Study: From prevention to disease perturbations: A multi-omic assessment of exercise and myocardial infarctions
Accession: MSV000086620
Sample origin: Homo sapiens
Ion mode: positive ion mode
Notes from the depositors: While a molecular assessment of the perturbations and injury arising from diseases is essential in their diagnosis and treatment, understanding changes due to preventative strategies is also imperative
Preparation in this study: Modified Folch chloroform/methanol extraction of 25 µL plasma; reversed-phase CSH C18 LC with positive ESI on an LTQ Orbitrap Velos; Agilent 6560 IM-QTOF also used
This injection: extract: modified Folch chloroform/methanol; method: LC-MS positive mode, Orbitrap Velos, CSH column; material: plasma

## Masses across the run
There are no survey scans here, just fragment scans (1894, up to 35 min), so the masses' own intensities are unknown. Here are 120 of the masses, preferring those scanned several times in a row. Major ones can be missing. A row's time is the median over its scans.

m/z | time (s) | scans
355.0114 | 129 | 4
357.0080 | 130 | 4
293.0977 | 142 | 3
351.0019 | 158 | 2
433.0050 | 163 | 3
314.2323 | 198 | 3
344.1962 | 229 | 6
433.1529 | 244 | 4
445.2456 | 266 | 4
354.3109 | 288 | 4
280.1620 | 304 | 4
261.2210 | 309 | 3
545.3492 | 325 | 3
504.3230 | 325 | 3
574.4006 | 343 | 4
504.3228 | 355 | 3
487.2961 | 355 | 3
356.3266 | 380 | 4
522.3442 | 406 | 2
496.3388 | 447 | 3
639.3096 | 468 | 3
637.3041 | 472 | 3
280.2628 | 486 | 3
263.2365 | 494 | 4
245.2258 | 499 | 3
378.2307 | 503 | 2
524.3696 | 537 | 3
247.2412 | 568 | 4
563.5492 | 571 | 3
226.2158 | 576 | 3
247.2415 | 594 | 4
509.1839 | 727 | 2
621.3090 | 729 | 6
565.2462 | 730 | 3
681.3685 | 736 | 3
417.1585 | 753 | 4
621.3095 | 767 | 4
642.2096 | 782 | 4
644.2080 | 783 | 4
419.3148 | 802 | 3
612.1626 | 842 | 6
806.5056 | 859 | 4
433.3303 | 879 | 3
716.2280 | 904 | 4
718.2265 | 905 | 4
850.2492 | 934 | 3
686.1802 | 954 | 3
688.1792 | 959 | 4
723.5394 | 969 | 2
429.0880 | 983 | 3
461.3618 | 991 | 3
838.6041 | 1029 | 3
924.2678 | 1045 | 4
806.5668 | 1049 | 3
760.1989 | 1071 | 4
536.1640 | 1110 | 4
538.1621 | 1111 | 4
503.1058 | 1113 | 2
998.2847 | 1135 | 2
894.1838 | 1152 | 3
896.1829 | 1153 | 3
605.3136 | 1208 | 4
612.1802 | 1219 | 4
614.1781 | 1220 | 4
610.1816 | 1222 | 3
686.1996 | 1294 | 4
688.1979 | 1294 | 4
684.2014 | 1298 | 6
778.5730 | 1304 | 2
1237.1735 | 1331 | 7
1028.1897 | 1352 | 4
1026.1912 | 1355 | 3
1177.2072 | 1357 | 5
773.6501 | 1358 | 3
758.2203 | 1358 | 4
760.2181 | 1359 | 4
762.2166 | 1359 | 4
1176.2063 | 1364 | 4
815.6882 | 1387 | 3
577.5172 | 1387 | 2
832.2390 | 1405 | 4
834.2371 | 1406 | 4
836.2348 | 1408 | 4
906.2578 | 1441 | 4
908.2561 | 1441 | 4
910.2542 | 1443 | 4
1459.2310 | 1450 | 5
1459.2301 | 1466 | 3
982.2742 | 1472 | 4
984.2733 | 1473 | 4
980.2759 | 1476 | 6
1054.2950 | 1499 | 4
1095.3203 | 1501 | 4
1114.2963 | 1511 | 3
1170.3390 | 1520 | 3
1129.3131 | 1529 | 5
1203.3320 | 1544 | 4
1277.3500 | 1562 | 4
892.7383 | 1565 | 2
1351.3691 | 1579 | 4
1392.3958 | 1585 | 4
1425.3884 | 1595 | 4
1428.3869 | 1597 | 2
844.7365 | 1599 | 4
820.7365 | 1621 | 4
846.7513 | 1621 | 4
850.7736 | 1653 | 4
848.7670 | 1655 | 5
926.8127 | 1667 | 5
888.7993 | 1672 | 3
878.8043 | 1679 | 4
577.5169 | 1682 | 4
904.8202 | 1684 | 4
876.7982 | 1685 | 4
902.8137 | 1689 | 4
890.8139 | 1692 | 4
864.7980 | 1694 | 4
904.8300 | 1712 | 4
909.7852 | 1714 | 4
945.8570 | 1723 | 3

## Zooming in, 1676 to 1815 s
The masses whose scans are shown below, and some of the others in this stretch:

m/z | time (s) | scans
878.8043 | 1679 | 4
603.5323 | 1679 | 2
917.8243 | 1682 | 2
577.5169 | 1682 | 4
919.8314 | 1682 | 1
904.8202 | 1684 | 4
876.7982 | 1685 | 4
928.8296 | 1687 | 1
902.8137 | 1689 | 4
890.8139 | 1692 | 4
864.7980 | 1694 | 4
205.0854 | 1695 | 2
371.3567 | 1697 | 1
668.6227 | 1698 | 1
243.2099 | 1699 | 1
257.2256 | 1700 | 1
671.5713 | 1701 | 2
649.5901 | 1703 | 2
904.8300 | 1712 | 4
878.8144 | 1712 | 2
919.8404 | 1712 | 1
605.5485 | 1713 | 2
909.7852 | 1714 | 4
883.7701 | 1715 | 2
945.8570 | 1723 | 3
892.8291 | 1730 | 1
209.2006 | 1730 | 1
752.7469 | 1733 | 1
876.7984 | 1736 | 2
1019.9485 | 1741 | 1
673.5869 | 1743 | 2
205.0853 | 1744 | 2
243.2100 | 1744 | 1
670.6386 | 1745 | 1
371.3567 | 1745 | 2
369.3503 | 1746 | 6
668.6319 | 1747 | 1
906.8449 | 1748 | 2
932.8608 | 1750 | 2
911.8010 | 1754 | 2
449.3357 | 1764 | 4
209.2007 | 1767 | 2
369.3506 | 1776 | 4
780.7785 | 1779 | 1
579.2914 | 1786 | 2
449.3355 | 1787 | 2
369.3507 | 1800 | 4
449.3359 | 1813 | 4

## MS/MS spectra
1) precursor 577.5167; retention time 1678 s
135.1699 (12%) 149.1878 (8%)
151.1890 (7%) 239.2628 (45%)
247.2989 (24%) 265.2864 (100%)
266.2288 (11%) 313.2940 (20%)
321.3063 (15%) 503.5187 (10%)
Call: Composition C37H69O4+; not identified further. This scan alone may not settle the call.

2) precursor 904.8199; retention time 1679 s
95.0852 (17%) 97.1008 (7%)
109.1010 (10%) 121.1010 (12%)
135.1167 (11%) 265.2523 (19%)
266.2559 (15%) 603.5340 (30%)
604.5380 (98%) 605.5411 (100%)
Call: Ion formula probably C57H108NO6+. What was isolated is the M+2 isotope of that ion.

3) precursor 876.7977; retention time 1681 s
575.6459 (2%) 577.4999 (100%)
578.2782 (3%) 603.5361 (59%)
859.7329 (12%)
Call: Ion formula probably C55H106NO6+. Some main peaks are unassigned, so the spectrum may be mixed.

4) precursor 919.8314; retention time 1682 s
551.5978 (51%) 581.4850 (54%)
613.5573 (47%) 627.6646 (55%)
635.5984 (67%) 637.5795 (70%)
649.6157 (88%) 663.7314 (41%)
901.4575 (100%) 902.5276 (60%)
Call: Ion formula probably C57H109N2O6+. What was isolated is the M+2 isotope of that ion.

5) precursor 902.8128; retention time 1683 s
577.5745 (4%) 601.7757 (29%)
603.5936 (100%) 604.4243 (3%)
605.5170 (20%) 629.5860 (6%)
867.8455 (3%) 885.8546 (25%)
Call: Composition C57H108NO6+; not identified further. Class: Glycerolipids. This scan alone may not settle the call.
Annotated peaks:
  629.5860 C42H77O3+

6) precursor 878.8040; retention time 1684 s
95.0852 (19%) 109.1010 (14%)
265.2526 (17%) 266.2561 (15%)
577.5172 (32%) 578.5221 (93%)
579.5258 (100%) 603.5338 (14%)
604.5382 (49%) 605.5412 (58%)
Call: Ion formula probably C55H106NO6+. What was isolated is the M+2 isotope of that ion.

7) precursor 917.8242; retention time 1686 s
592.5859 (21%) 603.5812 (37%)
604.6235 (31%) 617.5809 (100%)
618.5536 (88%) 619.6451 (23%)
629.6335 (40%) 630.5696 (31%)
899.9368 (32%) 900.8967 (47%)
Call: Ion formula probably C57H109N2O6+. This scan alone may not settle the call.
Annotated peaks:
  630.5696 C40H74N2O3+•
  629.6335 C42H81N2O+
  617.5809 C36H77N2O5+
  603.5812 C39H75N2O2+

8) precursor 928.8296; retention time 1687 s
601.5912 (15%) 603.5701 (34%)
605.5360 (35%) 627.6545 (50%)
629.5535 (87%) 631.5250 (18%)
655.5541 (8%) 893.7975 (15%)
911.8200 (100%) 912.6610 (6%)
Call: Composition C59H110NO6+; not identified further.

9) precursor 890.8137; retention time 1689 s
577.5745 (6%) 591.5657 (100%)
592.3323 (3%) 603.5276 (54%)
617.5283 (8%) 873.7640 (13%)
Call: Ion formula probably C56H108NO6+.

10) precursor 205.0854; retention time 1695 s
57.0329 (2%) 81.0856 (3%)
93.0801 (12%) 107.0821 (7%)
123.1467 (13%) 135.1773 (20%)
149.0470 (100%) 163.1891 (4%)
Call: Composition C12H13O3+; not identified further. This scan alone may not settle the call. Some main peaks are unassigned, so the spectrum may be mixed.

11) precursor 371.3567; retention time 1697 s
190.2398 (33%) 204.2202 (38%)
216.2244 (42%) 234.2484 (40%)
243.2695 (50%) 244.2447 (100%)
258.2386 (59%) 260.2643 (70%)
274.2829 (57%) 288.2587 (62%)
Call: Ion formula probably C27H45+. What was isolated is the M+2 isotope of that ion.

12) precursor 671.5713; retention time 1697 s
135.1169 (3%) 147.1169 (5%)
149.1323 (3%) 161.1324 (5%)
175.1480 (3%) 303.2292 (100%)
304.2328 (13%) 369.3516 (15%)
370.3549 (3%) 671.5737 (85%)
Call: A weak lead: CE 18:2, C45H76O2, [M+Na]+.
Annotated peaks:
  671.5737 precursor
  369.3516 C27H45+
  303.2292 C18H32NaO2+
  161.1324 C12H17+
  147.1169 C11H15+

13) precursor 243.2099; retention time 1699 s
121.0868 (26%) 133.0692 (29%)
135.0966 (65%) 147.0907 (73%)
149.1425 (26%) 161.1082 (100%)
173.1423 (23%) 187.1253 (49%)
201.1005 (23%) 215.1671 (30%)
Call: Composition C18H27+; not identified further. This scan alone may not settle the call. Some main peaks are unassigned, so the spectrum may be mixed.

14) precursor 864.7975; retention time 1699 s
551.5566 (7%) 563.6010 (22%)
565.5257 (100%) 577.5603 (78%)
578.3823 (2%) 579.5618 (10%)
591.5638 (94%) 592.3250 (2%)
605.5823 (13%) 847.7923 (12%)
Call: Composition C54H106NO6+; not identified further. This scan alone may not settle the call.

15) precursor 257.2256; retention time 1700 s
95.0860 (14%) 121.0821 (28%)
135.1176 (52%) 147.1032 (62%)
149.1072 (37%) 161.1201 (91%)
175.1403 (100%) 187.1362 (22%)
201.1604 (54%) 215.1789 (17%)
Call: Composition C19H29+; not identified further. This scan alone may not settle the call. Some main peaks are unassigned, so the spectrum may be mixed.

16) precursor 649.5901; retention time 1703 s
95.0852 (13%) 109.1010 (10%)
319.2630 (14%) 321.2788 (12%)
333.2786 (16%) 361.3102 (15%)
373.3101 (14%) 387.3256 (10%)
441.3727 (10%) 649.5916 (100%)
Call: Comes out with scan 12, and together they fit one molecule, C45H76O2, as [M+Na]+ there and [M+H]+ here. A weak lead: CE 18:2, C45H76O2, [M+H]+.
Annotated peaks:
  649.5916 precursor
  441.3727 C30H49O2+
  387.3256 C26H43O2+
  373.3101 C25H41O2+
  361.3102 C24H41O2+
  333.2786 C22H37O2+
  321.2788 C21H37O2+
  319.2630 C21H35O2+
  109.1010 C8H13+
  95.0852 C7H11+

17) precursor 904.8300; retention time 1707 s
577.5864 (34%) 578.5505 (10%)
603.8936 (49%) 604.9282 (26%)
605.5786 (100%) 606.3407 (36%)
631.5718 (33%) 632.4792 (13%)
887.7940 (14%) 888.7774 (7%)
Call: Composition C57H110NO6+; not identified further. This scan alone may not settle the call.

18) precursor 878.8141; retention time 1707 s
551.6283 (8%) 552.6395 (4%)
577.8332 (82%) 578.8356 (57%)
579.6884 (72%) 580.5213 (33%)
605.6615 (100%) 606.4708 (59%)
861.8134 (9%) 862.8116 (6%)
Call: C55H108NO6+; most likely C55H104O6 as [M+NH4]+. No structure assigned. Some main peaks are unassigned, so the spectrum may be mixed.

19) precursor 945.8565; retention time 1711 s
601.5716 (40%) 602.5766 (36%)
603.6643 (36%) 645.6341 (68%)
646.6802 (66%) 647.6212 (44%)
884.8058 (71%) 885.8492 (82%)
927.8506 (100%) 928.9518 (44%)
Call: Ion formula probably C59H113N2O6+. Another ion of the same compound would help confirm this.
Annotated peaks:
  927.8506 C59H111N2O5+ loss of H2O
  885.8492 C58H111NO4+•
  884.8058 C57H106NO5+ loss of C2H7NO
  602.5766 C39H74N2O2+•

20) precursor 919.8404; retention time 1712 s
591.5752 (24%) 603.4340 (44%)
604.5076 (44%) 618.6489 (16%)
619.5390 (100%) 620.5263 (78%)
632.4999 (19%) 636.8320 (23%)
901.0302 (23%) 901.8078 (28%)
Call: Ion formula probably C57H111N2O6+. Another ion of the same compound would help confirm this.
Annotated peaks:
  901.8078 C57H107NO6+•
  620.5263 C38H70NO5+
  619.5390 C38H71N2O4+
  604.5076 C38H68O5+•

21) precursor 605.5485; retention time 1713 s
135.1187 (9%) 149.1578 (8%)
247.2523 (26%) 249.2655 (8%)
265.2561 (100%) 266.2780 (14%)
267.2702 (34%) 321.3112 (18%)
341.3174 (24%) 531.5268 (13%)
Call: Ion formula probably C39H73O4+. This scan alone may not settle the call.

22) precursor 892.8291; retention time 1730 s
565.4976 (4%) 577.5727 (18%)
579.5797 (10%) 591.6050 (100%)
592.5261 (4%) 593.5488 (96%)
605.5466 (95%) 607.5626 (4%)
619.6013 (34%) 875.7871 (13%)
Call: Ion formula probably C56H110NO6+.
Annotated peaks:
  619.6013 C41H79O3+
  593.5488 C38H73O4+
  591.6050 C40H79O2+

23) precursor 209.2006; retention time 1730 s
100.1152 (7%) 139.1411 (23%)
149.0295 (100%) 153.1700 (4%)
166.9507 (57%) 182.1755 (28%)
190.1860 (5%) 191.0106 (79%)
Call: Composition C13H25N2+; not identified further. This scan alone may not settle the call. Some main peaks are unassigned, so the spectrum may be mixed.

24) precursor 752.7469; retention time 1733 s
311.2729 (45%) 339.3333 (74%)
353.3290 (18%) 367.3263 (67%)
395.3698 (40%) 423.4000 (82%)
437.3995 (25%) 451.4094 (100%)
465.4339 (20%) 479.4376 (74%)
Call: Ion formula probably C48H98NO4+. This scan alone may not settle the call. Some main peaks are unassigned, so the spectrum may be mixed.

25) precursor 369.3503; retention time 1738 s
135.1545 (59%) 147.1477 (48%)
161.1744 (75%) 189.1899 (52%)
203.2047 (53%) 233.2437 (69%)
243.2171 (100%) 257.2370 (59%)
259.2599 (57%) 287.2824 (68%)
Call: Ion formula probably C27H45+. This scan alone may not settle the call. Some main peaks are unassigned, so the spectrum may be mixed.

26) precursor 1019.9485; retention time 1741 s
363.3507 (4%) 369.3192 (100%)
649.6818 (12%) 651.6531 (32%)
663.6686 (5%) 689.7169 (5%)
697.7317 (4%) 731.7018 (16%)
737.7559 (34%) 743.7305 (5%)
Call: Ion formula probably C72H123O2+. This scan alone may not settle the call. Some main peaks are unassigned, so the spectrum may be mixed.

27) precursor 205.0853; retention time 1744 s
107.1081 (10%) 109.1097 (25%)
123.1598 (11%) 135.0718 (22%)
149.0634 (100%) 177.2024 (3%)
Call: Composition C12H13O3+; not identified further. This scan alone may not settle the call. Some main peaks are unassigned, so the spectrum may be mixed.

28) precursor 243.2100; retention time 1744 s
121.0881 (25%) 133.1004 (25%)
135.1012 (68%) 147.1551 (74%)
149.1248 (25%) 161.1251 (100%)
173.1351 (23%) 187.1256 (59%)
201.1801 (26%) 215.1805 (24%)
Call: Composition C18H27+; not identified further. This scan alone may not settle the call. Some main peaks are unassigned, so the spectrum may be mixed.

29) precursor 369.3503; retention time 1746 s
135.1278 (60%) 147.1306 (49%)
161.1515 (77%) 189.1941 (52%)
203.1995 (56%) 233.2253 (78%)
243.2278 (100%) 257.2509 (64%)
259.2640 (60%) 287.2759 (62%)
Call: Ion formula probably C27H45+. This scan alone may not settle the call. Some main peaks are unassigned, so the spectrum may be mixed.

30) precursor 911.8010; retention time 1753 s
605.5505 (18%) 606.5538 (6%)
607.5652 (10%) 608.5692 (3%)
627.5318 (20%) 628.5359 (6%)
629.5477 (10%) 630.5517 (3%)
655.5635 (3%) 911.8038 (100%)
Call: C57H108NaO6+; most likely C57H108O6 as [M+Na]+. No structure assigned. Class: Glycerolipids.
Annotated peaks:
  911.8038 precursor
  655.5635 C41H76NaO4+
  627.5318 C39H72NaO4+
  605.5505 C39H73O4+

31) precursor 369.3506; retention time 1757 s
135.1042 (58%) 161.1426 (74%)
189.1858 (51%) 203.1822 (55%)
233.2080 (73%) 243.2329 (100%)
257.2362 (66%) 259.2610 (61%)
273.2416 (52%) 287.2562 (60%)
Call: Ion formula probably C27H45+. This scan alone may not settle the call. Some main peaks are unassigned, so the spectrum may be mixed.

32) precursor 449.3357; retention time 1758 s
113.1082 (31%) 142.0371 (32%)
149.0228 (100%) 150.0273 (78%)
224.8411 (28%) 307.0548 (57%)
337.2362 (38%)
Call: Ion formula probably C26H45N2O4+. This scan alone may not settle the call.
Annotated peaks:
  337.2362 C20H33O4+ loss of C6H12N2
  149.0228 C8H5O3+
  142.0371 C5H6N2O3+•
  113.1082 C6H13N2+

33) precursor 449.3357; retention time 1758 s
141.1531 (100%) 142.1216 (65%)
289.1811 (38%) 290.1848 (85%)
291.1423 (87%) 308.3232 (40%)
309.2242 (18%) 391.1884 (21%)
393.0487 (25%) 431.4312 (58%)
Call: Ion formula probably C26H45N2O4+. This scan alone may not settle the call.

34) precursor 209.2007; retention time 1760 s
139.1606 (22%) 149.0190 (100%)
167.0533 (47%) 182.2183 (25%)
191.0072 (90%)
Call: Composition C13H25N2+; not identified further. This scan alone may not settle the call. Some main peaks are unassigned, so the spectrum may be mixed.

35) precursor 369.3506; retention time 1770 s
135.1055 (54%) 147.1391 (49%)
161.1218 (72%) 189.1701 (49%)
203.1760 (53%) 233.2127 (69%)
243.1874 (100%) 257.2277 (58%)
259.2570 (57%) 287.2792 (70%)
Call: Ion formula probably C27H45+. This scan alone may not settle the call. Some main peaks are unassigned, so the spectrum may be mixed.

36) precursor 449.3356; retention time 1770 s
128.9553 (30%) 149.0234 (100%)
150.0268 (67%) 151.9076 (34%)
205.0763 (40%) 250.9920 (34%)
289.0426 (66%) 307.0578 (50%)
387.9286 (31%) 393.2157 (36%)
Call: Ion formula probably C26H45N2O4+. This scan alone may not settle the call.

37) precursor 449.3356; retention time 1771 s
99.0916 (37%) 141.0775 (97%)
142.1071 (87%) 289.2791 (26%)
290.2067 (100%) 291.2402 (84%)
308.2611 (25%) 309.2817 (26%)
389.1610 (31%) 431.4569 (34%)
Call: Ion formula probably C26H45N2O4+. This scan alone may not settle the call.

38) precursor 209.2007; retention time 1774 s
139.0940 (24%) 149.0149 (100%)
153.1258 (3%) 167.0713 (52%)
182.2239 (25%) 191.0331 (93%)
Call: Composition C13H25N2+; not identified further. This scan alone may not settle the call. Some main peaks are unassigned, so the spectrum may be mixed.

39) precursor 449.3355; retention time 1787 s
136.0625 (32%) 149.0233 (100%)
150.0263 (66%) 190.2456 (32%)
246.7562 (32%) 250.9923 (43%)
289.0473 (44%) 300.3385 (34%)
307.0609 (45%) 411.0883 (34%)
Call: Ion formula probably C26H45N2O4+. This scan alone may not settle the call.

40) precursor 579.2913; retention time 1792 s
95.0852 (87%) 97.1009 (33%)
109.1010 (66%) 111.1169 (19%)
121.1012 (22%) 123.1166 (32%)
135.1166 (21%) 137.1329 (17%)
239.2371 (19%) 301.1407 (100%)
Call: Ion formula probably C32H44NaO8+.
Annotated peaks:
  301.1407 C16H22NaO4+
  239.2371 C16H31O+
  137.1329 C10H17+
  135.1166 C10H15+
  123.1166 C9H15+
  121.1012 C9H13+
  111.1169 C8H15+
  109.1010 C8H13+
  97.1009 C7H13+
  95.0852 C7H11+

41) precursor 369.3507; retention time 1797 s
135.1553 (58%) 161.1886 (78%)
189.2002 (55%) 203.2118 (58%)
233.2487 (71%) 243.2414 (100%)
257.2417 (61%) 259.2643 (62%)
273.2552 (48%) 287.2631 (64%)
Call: Ion formula probably C27H45+. This scan alone may not settle the call. Some main peaks are unassigned, so the spectrum may be mixed.

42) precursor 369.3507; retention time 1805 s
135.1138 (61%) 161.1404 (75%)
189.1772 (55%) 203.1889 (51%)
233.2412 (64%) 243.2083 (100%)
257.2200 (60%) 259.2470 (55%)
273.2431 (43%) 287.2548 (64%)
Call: Ion formula probably C27H45+. This scan alone may not settle the call. Some main peaks are unassigned, so the spectrum may be mixed.

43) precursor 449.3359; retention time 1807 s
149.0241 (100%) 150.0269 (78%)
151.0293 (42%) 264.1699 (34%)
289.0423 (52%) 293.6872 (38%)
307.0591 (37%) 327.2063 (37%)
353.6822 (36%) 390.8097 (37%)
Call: Ion formula probably C26H45N2O4+. This scan alone may not settle the call.

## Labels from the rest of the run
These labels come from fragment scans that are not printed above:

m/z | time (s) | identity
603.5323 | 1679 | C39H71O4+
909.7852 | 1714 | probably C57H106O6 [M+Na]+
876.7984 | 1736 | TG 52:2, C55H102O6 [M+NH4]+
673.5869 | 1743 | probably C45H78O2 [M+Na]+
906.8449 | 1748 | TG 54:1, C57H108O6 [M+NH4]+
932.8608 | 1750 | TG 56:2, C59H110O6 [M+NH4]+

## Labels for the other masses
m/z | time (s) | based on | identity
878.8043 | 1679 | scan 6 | perhaps an isotope peak of C55H106NO6+
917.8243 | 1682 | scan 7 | tentatively C57H109N2O6+
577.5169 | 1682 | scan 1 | probably C37H69O4+
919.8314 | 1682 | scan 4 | perhaps an isotope peak of C57H109N2O6+
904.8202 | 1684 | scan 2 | perhaps an isotope peak of C57H108NO6+
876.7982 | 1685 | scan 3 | tentatively C55H106NO6+ (the spectrum may be mixed)
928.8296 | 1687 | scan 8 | probably C59H110NO6+
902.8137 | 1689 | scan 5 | probably C57H108NO6+
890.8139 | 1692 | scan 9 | tentatively C56H108NO6+
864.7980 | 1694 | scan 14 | probably C54H106NO6+
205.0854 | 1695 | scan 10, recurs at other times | probably C12H13O3+ (the spectrum may be mixed) (perhaps background, or a peak's tail)
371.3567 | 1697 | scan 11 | perhaps an isotope peak of C27H45+
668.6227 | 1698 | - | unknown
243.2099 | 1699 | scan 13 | probably C18H27+ (the spectrum may be mixed)
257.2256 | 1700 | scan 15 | probably C19H29+ (the spectrum may be mixed)
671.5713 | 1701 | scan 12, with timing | probably [M+Na]+ of the molecule that gives 649.5901 (tentatively CE 18:2)
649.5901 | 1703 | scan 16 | tentatively CE 18:2, C45H76O2 [M+H]+
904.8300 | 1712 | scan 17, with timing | probably [M+NH4]+ of the molecule that gives 909.7852 (C57H106O6)
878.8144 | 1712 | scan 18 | probably C55H104O6 [M+NH4]+ (the spectrum may be mixed)
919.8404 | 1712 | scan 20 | tentatively C57H111N2O6+
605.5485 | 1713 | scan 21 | tentatively C39H73O4+
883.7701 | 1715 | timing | probably [M+Na]+ of the molecule that gives 878.8144 (C55H104O6)
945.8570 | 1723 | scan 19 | tentatively C59H113N2O6+
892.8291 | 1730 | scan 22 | tentatively C56H110NO6+
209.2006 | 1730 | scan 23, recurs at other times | probably C13H25N2+ (the spectrum may be mixed) (perhaps background, or a peak's tail)
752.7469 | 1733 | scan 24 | tentatively C48H98NO4+ (the spectrum may be mixed)
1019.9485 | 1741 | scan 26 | tentatively C72H123O2+ (the spectrum may be mixed)
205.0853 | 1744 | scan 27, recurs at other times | probably C12H13O3+ (the spectrum may be mixed) (perhaps background, or a peak's tail)
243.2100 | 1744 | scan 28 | probably C18H27+ (the spectrum may be mixed)
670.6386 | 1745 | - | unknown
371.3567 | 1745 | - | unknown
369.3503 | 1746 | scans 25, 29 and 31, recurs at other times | tentatively C27H45+ (the spectrum may be mixed) (perhaps background, or a peak's tail)
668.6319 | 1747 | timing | probably [M+NH4]+ of the molecule that gives 673.5869 (C45H78O2)
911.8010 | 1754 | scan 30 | probably C57H108O6 [M+Na]+
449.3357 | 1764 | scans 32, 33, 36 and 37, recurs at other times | tentatively C26H45N2O4+ (perhaps background, or a peak's tail)
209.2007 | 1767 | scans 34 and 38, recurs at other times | probably C13H25N2+ (the spectrum may be mixed) (perhaps background, or a peak's tail)
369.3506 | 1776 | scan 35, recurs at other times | tentatively C27H45+ (the spectrum may be mixed) (perhaps background, or a peak's tail)
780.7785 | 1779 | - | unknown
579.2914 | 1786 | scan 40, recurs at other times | tentatively C32H44NaO8+ (perhaps background, or a peak's tail)
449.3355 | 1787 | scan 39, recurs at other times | tentatively C26H45N2O4+ (perhaps background, or a peak's tail)
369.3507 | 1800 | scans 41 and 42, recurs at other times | tentatively C27H45+ (the spectrum may be mixed) (perhaps background, or a peak's tail)
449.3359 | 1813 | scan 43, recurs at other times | tentatively C26H45N2O4+ (perhaps background, or a peak's tail)

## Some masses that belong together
- At 1703 s, 2 masses probably come from one molecule, tentatively CE 18:2 (C45H76O2): 649.5901 [M+H]+ and 671.5713 [M+Na]+.
- At 1712 s, 2 masses probably come from one molecule, C55H104O6: 878.8144 [M+NH4]+ and 883.7701 [M+Na]+.
- At 1714 s, 2 masses probably come from one molecule, C57H106O6: 909.7852 [M+Na]+ and 904.8300 [M+NH4]+.
- At 1743 s, 2 masses probably come from one molecule, C45H78O2: 673.5869 [M+Na]+ and 668.6319 [M+NH4]+.